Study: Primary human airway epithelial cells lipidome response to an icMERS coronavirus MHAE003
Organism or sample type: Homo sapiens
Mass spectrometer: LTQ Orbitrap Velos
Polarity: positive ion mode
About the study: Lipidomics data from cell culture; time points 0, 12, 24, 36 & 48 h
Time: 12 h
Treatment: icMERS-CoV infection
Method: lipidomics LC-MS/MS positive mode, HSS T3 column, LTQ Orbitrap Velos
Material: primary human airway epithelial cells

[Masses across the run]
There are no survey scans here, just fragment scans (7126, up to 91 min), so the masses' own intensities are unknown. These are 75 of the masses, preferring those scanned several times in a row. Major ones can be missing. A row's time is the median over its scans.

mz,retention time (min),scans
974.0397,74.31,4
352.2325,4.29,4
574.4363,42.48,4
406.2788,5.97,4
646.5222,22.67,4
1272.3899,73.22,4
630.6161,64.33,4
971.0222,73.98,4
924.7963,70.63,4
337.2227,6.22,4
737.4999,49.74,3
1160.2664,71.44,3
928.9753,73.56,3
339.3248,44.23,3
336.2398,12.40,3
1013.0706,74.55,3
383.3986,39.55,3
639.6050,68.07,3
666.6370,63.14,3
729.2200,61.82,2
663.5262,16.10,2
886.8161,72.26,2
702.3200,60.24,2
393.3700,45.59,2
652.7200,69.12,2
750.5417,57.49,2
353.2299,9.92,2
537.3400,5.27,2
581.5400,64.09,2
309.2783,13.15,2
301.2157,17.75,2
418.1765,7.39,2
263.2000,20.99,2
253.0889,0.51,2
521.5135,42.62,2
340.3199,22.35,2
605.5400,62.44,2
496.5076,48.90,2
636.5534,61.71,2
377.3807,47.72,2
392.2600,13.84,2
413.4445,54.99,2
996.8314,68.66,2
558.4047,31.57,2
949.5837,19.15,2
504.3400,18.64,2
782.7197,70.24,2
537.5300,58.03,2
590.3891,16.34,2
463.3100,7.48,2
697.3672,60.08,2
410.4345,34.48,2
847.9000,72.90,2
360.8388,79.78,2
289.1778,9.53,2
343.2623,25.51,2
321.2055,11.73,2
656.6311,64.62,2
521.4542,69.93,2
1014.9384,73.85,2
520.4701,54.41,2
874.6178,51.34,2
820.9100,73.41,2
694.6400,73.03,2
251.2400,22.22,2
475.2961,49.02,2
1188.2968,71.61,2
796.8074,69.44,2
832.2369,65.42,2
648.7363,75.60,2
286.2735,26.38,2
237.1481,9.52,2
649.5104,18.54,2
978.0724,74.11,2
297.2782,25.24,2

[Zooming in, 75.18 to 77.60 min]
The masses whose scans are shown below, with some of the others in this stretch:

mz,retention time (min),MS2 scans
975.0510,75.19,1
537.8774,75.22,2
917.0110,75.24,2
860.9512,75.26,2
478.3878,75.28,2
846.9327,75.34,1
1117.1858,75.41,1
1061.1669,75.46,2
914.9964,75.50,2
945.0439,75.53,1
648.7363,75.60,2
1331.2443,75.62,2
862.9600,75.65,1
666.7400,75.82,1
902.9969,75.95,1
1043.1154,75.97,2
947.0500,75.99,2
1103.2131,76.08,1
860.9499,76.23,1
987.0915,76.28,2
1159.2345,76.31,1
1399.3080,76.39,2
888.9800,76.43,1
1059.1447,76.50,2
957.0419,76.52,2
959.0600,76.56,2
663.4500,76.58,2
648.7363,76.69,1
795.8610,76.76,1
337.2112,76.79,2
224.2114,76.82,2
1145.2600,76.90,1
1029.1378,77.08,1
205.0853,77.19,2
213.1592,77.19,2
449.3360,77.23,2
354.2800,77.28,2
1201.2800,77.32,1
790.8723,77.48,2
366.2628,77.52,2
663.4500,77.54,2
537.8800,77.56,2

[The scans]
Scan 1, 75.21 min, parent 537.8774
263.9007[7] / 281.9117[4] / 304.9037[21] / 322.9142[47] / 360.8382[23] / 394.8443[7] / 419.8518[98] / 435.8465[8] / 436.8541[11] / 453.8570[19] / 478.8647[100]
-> Likely inorganic or metal-containing ion.

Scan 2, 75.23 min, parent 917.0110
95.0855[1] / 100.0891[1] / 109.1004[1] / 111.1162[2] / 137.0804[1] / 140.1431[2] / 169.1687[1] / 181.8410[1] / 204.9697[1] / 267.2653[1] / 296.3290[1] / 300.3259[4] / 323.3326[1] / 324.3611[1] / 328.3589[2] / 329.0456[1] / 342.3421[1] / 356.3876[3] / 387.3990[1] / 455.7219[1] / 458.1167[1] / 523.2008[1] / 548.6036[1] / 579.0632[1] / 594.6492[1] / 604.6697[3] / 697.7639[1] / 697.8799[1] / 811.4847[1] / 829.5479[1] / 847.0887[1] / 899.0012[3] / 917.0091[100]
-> Mass differences fit H2O to 899.0012. Low-mass fragments fit 169.1687 C10H21N2+, 140.1431 C9H18N+, 111.1162 C8H15+, 109.1004 C8H13+, 95.0855 C7H11+.

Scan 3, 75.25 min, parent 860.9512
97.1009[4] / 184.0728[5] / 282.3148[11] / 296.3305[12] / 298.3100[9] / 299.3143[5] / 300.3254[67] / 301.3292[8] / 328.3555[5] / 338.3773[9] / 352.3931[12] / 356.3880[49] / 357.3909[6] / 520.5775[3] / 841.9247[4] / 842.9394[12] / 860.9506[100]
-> Mass differences fit H2O to 842.9394. Low-mass fragments fit 97.1009 C7H13+.

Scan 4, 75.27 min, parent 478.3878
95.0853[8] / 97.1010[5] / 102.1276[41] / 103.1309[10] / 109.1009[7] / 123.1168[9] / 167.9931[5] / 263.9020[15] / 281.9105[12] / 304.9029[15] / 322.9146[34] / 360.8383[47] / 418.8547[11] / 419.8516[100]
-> Low-mass fragments fit 123.1168 C9H15+, 109.1009 C8H13+, 102.1276 C6H16N+, 95.0853 C7H11+.

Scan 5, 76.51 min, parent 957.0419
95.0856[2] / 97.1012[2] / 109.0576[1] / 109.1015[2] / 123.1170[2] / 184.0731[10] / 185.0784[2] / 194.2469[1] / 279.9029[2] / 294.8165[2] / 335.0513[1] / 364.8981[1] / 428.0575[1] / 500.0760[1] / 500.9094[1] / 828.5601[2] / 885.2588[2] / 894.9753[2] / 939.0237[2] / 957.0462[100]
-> Low-mass fragments fit 123.1170 C9H15+, 109.1015 C8H13+, 97.1012 C7H13+, 95.0856 C7H11+.

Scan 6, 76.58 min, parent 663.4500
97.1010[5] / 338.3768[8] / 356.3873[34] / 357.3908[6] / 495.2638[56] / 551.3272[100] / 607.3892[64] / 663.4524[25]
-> [M+H]+ of C42H63O4P; best candidate, uncertain: Tris(2,4-di-tert-butylphenyl)phosphate, CC(C)(C)c1ccc(OP(=O)(Oc2ccc(C(C)(C)C)cc2C(C)(C)C)Oc2ccc(C(C)(C)C)cc2C(C)(C)C)c(C(C)(C)C)c1.
Peak formulas, by exact mass: 97.1010: C7H13+; 495.2638: C30H40O4P+ loss of C12H24; 551.3272: C34H48O4P+ loss of C8H16; 607.3892: C38H56O4P+ loss of C4H8; 663.4524: precursor
Candidates for C42H63O4P [M+H]+, with the chance of each: Tris(2,4-di-tert-butylphenyl)phosphate, CC(C)(C)c1ccc(OP(=O)(Oc2ccc(C(C)(C)C)cc2C(C)(C)C)Oc2ccc(C(C)(C)C)cc2C(C)(C)C)c(C(C)(C)C)c1: 0.65; not listed: 0.35

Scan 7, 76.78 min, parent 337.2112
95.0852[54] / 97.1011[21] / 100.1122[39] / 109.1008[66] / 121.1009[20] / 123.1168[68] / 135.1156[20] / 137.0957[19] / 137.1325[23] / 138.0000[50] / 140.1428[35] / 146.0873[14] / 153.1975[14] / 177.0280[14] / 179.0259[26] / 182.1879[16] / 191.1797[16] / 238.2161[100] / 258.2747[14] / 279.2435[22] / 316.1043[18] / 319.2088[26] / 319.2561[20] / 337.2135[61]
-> Candidate ion formulas, none certain: C18H29N2O4+, score 0.18. Low-mass fragments fit 140.1428 C9H18N+, 137.1325 C10H17+, 123.1168 C9H15+, 121.1009 C9H13+, 109.1008 C8H13+, 100.1122 C6H14N+, 97.1011 C7H13+, 95.0852 C7H11+.

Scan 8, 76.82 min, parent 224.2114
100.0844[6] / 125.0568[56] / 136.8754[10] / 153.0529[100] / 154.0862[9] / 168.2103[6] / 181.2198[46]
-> The ion is C13H26N3+. A better scan would help confirm this. Much of the strong signal is not assigned to this ion.

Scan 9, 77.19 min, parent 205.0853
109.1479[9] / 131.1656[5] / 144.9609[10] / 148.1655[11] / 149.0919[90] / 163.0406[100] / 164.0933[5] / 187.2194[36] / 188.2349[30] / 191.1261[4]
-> Best ion formula, uncertain: C12H13O3+. A better scan would help confirm this. Much of the strong signal is not assigned to this ion.

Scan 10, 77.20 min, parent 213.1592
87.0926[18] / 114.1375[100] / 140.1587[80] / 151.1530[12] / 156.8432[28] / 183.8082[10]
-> The ion is C11H21N2O2+. A better scan would help confirm this. Much of the strong signal is not assigned to this ion.

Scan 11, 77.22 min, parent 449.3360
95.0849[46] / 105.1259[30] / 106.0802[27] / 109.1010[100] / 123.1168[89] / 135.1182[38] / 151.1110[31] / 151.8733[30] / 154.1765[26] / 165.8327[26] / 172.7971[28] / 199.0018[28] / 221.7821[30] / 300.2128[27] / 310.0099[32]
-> Best ion formula, uncertain: C26H45N2O4+.

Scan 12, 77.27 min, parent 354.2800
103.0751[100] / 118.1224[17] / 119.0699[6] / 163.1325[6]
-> Low-mass fragments fit 163.1325 C8H19O3+, 119.0699 C5H11O3+, 118.1224 C6H16NO+.

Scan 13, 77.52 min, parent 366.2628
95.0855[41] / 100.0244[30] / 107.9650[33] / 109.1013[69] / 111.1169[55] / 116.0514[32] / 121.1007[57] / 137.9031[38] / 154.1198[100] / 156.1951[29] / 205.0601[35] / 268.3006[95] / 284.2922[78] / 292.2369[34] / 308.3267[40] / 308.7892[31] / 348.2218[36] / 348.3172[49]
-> Best ion formula, uncertain: C21H36NO4+. A better scan would help confirm this.

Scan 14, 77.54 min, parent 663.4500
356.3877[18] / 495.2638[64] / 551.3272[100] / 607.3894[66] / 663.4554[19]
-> [M+H]+ of C42H63O4P; best candidate, uncertain: Tris(2,4-di-tert-butylphenyl)phosphate, CC(C)(C)c1ccc(OP(=O)(Oc2ccc(C(C)(C)C)cc2C(C)(C)C)Oc2ccc(C(C)(C)C)cc2C(C)(C)C)c(C(C)(C)C)c1.
Peak formulas, by exact mass: 495.2638: C30H40O4P+ loss of C12H24; 551.3272: C34H48O4P+ loss of C8H16; 607.3894: C38H56O4P+ loss of C4H8; 663.4554: precursor
Candidates for C42H63O4P [M+H]+, with the chance of each: Tris(2,4-di-tert-butylphenyl)phosphate, CC(C)(C)c1ccc(OP(=O)(Oc2ccc(C(C)(C)C)cc2C(C)(C)C)Oc2ccc(C(C)(C)C)cc2C(C)(C)C)c(C(C)(C)C)c1: 0.65; not listed: 0.35

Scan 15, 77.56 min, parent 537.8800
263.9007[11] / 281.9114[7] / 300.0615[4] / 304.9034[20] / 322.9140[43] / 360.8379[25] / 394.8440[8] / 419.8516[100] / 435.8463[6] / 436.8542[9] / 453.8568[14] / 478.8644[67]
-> Likely inorganic or metal-containing ion.

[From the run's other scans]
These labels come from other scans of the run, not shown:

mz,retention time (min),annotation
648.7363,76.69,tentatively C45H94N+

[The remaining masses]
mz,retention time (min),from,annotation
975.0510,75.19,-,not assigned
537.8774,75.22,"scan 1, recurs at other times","probably an inorganic or metal-containing ion (perhaps background, or a peak's tail)"
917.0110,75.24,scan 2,not assigned
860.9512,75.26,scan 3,not assigned
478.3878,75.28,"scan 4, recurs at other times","not assigned (perhaps background, or a peak's tail)"
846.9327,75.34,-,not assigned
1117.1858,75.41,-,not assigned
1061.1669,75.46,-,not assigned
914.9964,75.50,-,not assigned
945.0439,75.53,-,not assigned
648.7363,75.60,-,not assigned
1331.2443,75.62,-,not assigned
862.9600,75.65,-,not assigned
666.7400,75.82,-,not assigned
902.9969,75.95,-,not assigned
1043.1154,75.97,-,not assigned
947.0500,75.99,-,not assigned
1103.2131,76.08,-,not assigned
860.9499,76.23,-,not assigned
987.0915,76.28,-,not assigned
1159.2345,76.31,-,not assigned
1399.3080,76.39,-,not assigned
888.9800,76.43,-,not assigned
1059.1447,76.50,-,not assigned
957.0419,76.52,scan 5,not assigned
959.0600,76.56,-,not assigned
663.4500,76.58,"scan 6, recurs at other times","tentatively Tris(2,4-di-tert-butylphenyl)phosphate, C42H63O4P [M+H]+, usually a lab contaminant (perhaps background, or a peak's tail)"
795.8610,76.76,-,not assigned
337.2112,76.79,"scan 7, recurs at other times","not assigned (perhaps background, or a peak's tail)"
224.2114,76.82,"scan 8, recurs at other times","probably C13H26N3+ (the spectrum may be mixed) (perhaps background, or a peak's tail)"
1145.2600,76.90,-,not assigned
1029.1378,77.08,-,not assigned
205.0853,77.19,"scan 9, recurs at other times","tentatively C12H13O3+ (the spectrum may be mixed) (perhaps background, or a peak's tail)"
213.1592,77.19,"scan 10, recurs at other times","probably C11H21N2O2+ (the spectrum may be mixed) (perhaps background, or a peak's tail)"
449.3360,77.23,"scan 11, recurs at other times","tentatively C26H45N2O4+ (perhaps background, or a peak's tail)"
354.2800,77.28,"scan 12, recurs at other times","not assigned (perhaps background, or a peak's tail)"
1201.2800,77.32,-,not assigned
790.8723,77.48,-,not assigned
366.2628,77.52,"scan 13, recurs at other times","tentatively C21H36NO4+ (perhaps background, or a peak's tail)"
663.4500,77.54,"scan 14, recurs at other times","tentatively Tris(2,4-di-tert-butylphenyl)phosphate, C42H63O4P [M+H]+, usually a lab contaminant (perhaps background, or a peak's tail)"
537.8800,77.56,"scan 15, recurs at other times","probably an inorganic or metal-containing ion (perhaps background, or a peak's tail)"